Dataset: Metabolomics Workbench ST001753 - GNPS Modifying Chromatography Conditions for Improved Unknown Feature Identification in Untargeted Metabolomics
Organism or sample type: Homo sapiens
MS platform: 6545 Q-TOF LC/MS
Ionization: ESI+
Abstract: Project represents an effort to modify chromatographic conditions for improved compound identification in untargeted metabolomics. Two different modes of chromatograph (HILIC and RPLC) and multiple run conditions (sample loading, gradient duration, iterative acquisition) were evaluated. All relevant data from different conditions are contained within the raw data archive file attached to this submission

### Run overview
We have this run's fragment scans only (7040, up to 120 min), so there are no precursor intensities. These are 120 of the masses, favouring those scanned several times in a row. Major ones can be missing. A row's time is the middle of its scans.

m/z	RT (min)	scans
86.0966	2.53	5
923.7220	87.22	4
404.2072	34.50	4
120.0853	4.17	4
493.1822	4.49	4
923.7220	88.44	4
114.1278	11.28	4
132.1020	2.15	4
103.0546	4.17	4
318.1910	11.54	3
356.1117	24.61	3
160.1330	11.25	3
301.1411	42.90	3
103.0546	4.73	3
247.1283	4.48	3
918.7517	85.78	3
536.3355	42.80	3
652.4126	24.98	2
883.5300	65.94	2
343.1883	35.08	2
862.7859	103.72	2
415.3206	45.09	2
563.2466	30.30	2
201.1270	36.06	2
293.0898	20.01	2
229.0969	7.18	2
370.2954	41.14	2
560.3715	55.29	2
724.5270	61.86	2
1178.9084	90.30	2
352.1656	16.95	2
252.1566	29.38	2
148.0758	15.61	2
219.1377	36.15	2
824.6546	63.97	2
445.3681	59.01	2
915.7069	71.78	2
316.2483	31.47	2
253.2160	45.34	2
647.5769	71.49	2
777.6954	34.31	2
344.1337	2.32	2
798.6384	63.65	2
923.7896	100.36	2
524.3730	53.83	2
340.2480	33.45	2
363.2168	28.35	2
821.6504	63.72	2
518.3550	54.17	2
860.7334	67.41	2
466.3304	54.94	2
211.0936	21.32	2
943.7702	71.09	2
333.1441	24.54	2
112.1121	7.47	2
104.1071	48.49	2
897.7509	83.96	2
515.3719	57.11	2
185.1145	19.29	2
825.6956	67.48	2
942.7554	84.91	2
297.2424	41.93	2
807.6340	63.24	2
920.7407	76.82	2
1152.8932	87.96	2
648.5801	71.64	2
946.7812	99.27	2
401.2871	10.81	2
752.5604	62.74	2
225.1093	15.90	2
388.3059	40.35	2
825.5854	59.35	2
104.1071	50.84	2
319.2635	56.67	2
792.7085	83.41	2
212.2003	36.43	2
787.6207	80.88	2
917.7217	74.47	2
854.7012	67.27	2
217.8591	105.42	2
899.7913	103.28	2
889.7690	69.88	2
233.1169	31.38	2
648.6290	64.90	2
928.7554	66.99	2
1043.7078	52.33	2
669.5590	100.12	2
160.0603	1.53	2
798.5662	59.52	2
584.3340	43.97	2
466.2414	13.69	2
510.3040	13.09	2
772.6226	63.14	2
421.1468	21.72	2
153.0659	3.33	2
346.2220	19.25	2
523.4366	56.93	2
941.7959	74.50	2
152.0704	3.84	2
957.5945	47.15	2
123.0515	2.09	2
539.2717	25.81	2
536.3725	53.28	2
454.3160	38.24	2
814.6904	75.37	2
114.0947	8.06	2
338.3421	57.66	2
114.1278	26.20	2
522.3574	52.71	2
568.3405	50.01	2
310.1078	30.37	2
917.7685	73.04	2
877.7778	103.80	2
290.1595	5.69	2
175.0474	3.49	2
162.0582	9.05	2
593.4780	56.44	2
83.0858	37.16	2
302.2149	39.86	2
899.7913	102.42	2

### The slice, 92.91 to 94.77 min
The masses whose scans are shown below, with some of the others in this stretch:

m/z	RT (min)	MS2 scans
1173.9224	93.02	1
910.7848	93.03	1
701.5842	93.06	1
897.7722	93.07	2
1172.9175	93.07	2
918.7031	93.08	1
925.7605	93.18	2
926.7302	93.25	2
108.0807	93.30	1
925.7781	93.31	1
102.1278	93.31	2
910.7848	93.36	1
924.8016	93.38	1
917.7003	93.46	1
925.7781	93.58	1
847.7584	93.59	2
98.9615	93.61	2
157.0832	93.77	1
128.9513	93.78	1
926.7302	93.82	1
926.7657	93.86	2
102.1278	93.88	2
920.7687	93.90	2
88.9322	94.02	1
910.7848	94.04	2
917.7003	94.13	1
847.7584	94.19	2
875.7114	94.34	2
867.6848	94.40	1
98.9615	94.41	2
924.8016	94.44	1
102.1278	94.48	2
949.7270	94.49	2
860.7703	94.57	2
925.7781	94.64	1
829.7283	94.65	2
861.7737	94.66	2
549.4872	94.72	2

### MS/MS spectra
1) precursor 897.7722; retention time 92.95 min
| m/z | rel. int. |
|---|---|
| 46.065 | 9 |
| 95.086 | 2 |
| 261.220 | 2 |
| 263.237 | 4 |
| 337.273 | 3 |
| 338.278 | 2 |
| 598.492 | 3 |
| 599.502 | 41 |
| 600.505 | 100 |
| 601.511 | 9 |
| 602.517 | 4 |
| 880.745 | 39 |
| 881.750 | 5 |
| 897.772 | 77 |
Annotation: Mass differences fit NH3 to 880.745. Best ion formula, uncertain: C57H102NO6+. The selected precursor is its M+1 isotope peak.

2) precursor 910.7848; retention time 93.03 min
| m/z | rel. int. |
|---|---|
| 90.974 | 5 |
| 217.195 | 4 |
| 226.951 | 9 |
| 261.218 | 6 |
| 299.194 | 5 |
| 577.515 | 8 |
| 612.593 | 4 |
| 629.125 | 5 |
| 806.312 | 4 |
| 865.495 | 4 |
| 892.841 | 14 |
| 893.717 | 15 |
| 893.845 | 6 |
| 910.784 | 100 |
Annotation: Peaks explained: 577.515 C37H69O4+, 217.195 C16H25+. Best ion formula, uncertain: C58H104NO6+.

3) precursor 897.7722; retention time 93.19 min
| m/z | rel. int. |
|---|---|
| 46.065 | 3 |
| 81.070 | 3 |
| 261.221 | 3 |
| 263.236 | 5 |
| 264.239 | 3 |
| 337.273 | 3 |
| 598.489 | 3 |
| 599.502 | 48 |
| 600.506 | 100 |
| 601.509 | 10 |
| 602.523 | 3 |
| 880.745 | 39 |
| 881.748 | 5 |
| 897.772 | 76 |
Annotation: Mass differences fit NH3 to 880.745. Ion formula C57H102NO6+; adduct and structure open. The selected precursor is its M+1 isotope peak.

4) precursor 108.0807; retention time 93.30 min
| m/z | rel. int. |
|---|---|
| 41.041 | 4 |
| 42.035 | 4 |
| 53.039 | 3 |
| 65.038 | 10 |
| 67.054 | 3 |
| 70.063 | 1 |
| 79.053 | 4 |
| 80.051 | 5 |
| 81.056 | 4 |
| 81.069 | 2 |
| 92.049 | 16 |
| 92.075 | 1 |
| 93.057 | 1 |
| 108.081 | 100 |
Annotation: Mass differences fit HCN to 81.069. Peaks explained: 92.049 C6H6N+, 81.069 C6H9+, 79.053 C6H7+, 67.054 C5H7+, 65.038 C5H5+, 53.039 C4H5+. [M+H]+ of C7H9N; best candidate, uncertain: 2,6-Dimethylpyridine, Cc1cccc(C)n1. Estimated probability 0.58. Class: Pyridines and derivatives.
Possible structures for C7H9N [M+H]+ (probability):
  2,6-Dimethylpyridine, Cc1cccc(C)n1 58%
  2,4-Lutidine, Cc1ccnc(C)c1 16%
  2,5-dimethylpyridine, Cc1ccc(C)nc1 3%
  other 23%

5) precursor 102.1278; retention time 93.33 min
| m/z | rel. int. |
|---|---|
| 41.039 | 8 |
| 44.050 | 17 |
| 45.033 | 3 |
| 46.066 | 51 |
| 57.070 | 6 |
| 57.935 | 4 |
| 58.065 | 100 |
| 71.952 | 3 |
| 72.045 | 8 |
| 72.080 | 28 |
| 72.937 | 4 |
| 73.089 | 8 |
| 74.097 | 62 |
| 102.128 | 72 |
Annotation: Mass differences fit C2H4 to 74.097, C4H8 to 46.066. Peaks explained: 74.097 C4H12N+, 72.080 C4H10N+, 58.065 C3H8N+, 46.066 C2H8N+, 44.050 C2H6N+, 41.039 C3H5+. [M+H]+ of C6H15N; a weak lead is Triethylamine, CCN(CC)CC or something close to it. Estimated probability 0.50. Class: Organonitrogen compounds.
Possible structures for C6H15N [M+H]+ (probability):
  Triethylamine, CCN(CC)CC 47%
  other 53%

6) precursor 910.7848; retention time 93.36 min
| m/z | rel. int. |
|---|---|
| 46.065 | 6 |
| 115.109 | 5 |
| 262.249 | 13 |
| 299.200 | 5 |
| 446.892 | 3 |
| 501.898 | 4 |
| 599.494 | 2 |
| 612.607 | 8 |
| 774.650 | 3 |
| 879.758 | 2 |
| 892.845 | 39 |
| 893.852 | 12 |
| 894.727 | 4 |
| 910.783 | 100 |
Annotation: Fragments: 612.607 C42H78NO+, 299.200 C20H27O2+. Best ion formula, uncertain: C58H104NO6+.

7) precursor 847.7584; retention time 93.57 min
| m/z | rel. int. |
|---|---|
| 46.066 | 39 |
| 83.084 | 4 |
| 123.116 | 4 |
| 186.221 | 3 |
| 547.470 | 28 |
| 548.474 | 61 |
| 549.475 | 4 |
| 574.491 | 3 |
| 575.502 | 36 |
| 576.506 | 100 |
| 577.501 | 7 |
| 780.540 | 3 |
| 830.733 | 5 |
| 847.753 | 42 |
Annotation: Ion formula C53H100NO6+; adduct and structure open. The selected precursor is its M+1 isotope peak.

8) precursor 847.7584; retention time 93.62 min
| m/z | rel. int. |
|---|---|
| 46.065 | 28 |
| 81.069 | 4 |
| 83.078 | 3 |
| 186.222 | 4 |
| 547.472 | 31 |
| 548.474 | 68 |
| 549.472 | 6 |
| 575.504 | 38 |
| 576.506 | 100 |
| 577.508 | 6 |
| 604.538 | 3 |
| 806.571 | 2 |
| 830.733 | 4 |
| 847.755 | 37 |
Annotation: Ion formula C53H100NO6+; adduct and structure open. The selected precursor is its M+1 isotope peak.

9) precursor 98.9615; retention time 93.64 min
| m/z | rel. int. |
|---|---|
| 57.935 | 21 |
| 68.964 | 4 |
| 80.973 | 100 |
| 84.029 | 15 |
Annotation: Reads as inorganic or metal-containing ion. Estimated probability 0.65.

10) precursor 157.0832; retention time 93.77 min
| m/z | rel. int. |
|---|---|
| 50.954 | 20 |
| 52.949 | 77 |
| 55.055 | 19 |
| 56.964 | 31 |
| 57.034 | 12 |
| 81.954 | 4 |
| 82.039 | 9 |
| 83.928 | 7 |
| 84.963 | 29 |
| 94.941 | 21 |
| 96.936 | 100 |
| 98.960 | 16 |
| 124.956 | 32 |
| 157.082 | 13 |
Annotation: Reads as inorganic or metal-containing ion. A better scan would help confirm this. Estimated probability 0.78.

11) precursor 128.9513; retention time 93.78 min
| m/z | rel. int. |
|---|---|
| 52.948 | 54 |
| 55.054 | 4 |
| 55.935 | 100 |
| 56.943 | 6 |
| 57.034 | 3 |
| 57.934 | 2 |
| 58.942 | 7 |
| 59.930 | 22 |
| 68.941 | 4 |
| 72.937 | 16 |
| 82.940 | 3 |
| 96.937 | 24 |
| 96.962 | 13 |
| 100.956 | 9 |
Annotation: Reads as inorganic or metal-containing ion. Estimated probability 0.80.

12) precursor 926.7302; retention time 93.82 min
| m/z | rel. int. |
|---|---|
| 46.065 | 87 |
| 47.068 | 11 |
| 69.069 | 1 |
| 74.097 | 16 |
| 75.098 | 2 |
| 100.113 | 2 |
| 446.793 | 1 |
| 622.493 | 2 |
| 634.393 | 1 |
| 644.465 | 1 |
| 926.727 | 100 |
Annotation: Small ions: 74.097 C4H12N+, 46.065 C2H8N+. Formula: undetermined. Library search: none.

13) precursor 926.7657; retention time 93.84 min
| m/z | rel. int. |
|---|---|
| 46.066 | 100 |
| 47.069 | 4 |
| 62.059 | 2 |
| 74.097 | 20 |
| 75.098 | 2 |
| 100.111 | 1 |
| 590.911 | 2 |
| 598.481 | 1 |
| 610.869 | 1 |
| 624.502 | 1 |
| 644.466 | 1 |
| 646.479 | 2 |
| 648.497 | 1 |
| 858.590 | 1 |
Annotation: Small ions: 74.097 C4H12N+, 46.066 C2H8N+. Formula: undetermined. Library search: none.

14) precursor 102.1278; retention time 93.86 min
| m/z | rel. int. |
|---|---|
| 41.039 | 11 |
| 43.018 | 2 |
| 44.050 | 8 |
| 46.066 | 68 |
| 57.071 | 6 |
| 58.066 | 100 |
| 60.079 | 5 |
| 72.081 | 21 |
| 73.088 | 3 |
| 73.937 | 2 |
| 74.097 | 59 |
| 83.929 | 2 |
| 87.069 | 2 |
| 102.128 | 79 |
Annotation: Mass differences fit C2H4 to 74.097, C4H8 to 46.066. Fragments: 74.097 C4H12N+, 58.066 C3H8N+, 46.066 C2H8N+. [M+H]+ of C6H15N; a weak lead is Triethylamine, CCN(CC)CC or something close to it. Estimated probability 0.50.
Possible structures for C6H15N [M+H]+ (probability):
  Triethylamine, CCN(CC)CC 48%
  other 52%

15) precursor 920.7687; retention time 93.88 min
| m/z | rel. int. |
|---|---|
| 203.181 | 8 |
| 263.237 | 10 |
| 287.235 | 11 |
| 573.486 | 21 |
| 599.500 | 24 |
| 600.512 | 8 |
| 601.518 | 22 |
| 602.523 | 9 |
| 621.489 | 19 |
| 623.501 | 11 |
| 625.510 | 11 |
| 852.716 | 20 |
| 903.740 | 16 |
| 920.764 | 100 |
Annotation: Ion formula C59H102NO6+; adduct and structure open. Estimated probability 0.96.

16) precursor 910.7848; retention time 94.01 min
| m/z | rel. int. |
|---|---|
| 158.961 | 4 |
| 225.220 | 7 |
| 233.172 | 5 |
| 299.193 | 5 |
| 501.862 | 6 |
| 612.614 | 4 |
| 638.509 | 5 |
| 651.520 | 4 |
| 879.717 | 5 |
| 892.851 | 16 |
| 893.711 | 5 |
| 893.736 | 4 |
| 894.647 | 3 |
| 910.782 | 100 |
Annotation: Best ion formula, uncertain: C58H104NO6+.

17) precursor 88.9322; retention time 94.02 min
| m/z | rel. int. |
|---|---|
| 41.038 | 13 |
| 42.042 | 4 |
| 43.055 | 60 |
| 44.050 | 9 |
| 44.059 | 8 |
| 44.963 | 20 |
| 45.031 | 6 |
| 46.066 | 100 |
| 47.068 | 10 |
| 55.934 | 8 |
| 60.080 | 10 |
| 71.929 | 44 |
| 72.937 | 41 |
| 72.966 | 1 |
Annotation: Probably not a sample metabolite as such: iron adduct ion, FeHO2+. Estimated probability 0.97.

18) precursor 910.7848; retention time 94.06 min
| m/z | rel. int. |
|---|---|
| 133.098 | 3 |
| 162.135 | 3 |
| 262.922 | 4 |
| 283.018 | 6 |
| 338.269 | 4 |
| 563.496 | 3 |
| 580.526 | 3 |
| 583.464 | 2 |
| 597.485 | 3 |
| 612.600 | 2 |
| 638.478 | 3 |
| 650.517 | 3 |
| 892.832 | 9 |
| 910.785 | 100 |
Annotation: Assigned product ions: 597.485 C39H65O4+, 580.526 C36H70NO4+, 338.269 C20H36NO3+. Best ion formula, uncertain: C58H104NO6+.

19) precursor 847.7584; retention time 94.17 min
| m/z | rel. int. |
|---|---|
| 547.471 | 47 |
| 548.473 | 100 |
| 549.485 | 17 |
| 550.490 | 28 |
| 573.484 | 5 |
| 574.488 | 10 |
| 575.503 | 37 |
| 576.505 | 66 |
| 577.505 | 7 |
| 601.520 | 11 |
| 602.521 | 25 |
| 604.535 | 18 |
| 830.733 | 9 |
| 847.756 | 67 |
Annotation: Ion formula C53H100NO6+; adduct and structure open. The selected precursor is its M+1 isotope peak.

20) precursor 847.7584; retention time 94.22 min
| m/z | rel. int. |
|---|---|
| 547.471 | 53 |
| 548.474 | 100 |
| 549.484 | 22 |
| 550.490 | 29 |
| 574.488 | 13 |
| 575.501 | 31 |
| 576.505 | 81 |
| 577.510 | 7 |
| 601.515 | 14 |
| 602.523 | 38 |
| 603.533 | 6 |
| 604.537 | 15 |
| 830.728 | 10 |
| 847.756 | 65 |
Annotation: Ion formula C53H100NO6+; adduct and structure open. The selected precursor is its M+1 isotope peak.

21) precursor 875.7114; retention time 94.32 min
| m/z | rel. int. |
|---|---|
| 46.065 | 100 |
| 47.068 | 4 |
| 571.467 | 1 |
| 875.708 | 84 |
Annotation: Ion formula C55H96NaO6+; adduct and structure open. This ion alone may not settle the call. Much of the strong signal is not assigned to this ion.

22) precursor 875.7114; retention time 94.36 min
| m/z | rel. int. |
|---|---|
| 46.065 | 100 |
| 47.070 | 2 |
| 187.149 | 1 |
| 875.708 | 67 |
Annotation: Ion formula C55H96NaO6+; adduct and structure open. This ion alone may not settle the call. Much of the strong signal is not assigned to this ion.

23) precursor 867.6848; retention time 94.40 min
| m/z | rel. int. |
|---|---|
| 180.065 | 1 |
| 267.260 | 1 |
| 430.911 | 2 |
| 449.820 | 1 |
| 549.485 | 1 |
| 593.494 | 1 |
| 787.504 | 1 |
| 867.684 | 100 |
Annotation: Best ion formula, uncertain: C53H96KO6+. This ion alone may not settle the call.

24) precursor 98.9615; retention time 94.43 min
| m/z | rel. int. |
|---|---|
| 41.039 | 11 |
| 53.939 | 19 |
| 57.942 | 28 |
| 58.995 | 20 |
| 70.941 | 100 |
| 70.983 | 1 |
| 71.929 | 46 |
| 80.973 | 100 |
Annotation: Reads as inorganic or metal-containing ion. Estimated probability 0.80.

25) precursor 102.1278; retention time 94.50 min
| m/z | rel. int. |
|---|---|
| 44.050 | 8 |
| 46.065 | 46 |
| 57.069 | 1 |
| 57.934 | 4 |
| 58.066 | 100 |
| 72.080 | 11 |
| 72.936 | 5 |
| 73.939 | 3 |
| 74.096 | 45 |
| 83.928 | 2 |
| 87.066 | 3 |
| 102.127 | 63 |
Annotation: Mass differences fit C2H4 to 74.096, C4H8 to 46.065. Peaks explained: 74.096 C4H12N+, 72.080 C4H10N+, 58.066 C3H8N+, 46.065 C2H8N+, 44.050 C2H6N+. [M+H]+ of C6H15N; a weak lead is Triethylamine, CCN(CC)CC or something close to it. Estimated probability 0.50.
Possible structures for C6H15N [M+H]+ (probability):
  Triethylamine, CCN(CC)CC 48%
  other 52%

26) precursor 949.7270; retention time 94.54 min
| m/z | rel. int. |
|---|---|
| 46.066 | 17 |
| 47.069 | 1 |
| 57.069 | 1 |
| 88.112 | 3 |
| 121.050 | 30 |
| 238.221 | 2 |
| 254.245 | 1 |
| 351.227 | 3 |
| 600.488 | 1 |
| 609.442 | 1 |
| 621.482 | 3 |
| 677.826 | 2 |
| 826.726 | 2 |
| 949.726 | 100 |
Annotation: Small ions: 88.112 C5H14N+, 46.066 C2H8N+. Formula: undetermined. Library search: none.

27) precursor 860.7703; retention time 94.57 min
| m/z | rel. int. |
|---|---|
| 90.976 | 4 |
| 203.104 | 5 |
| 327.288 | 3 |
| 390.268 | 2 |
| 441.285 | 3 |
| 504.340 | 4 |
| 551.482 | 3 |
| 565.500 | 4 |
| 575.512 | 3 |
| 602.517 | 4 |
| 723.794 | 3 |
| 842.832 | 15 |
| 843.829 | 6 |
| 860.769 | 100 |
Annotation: Best ion formula, uncertain: C54H102NO6+.

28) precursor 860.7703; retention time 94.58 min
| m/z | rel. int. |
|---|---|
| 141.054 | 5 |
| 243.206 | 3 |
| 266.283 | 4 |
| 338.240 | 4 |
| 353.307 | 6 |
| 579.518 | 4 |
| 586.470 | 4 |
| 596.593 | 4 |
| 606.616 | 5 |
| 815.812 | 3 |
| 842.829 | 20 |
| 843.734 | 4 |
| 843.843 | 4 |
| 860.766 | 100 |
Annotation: Peaks explained: 606.616 C40H80NO2+, 596.593 C38H78NO3+, 266.283 C18H36N+, 141.054 C7H9O3+. Best ion formula, uncertain: C54H102NO6+.

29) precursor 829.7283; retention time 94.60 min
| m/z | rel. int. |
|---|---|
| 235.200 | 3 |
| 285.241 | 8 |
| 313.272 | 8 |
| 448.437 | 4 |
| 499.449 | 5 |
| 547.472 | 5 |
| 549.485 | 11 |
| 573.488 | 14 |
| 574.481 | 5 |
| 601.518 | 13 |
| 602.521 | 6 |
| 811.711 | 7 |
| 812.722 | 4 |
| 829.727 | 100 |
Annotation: Best ion formula, uncertain: C53H97O6+.

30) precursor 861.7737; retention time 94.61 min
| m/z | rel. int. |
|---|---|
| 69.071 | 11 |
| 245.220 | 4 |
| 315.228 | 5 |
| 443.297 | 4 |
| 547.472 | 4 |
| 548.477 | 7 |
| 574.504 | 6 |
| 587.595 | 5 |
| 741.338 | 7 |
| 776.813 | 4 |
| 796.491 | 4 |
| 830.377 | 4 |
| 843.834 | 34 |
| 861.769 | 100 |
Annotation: Best ion formula, uncertain: C54H102NO6+. The selected precursor is its M+1 isotope peak.

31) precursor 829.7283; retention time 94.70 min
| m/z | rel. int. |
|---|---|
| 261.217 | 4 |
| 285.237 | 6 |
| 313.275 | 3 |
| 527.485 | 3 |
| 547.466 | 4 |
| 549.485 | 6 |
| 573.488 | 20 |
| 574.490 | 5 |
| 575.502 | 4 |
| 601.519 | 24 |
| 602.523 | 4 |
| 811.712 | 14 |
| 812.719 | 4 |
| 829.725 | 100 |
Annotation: Best ion formula, uncertain: C53H97O6+.

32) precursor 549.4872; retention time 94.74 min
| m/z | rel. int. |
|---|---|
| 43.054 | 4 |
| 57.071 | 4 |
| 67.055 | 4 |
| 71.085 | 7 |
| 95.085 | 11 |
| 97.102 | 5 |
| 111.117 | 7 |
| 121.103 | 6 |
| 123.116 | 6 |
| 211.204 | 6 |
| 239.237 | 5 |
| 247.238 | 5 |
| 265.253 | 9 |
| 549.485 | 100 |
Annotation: Fragment formulas: 265.253 C18H33O+, 239.237 C16H31O+, 111.117 C8H15+, 97.102 C7H13+, 95.085 C7H11+, 71.085 C5H11+. Ion formula C35H65O4+; adduct and structure open. Estimated probability 0.98.

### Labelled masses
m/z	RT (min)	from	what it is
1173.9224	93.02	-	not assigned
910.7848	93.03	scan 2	tentatively C58H104NO6+
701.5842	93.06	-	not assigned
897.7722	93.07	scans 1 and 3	perhaps an isotope peak of C57H102NO6+
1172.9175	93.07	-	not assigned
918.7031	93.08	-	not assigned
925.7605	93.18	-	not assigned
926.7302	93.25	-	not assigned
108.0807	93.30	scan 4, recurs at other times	tentatively 2,6-Dimethylpyridine, C7H9N [M+H]+, usually a lab contaminant (perhaps background, or a peak's tail)
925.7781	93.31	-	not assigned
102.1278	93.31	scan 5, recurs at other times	tentatively Triethylamine or an isomer, C6H15N [M+H]+, usually a lab contaminant (perhaps background, or a peak's tail)
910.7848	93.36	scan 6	tentatively C58H104NO6+
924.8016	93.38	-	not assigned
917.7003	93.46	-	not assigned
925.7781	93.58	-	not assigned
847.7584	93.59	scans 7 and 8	perhaps an isotope peak of C53H100NO6+
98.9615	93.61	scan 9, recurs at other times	probably an inorganic or metal-containing ion (perhaps background, or a peak's tail)
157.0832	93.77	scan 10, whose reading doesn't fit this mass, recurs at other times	not assigned (perhaps background, or a peak's tail)
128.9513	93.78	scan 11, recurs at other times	probably an inorganic or metal-containing ion (perhaps background, or a peak's tail)
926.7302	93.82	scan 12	not assigned
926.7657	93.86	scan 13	not assigned
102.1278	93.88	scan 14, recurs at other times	tentatively Triethylamine or an isomer, C6H15N [M+H]+, usually a lab contaminant (perhaps background, or a peak's tail)
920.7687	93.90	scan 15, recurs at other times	C59H102NO6+ (perhaps background, or a peak's tail)
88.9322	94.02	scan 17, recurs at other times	probably an iron adduct ion (perhaps background, or a peak's tail)
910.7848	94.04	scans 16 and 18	tentatively C58H104NO6+
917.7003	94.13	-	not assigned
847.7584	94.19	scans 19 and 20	perhaps an isotope peak of C53H100NO6+
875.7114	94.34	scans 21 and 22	probably C55H96NaO6+ (the spectrum may be mixed)
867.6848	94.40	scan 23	tentatively C53H96KO6+
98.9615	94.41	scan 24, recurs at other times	probably an inorganic or metal-containing ion (perhaps background, or a peak's tail)
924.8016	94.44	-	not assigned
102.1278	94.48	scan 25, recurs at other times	tentatively Triethylamine or an isomer, C6H15N [M+H]+, usually a lab contaminant (perhaps background, or a peak's tail)
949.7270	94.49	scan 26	not assigned
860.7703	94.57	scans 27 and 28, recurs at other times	tentatively C54H102NO6+ (perhaps background, or a peak's tail)
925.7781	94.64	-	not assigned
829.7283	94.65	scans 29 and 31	tentatively C53H97O6+
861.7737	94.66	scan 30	perhaps an isotope peak of C54H102NO6+
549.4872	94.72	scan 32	C35H65O4+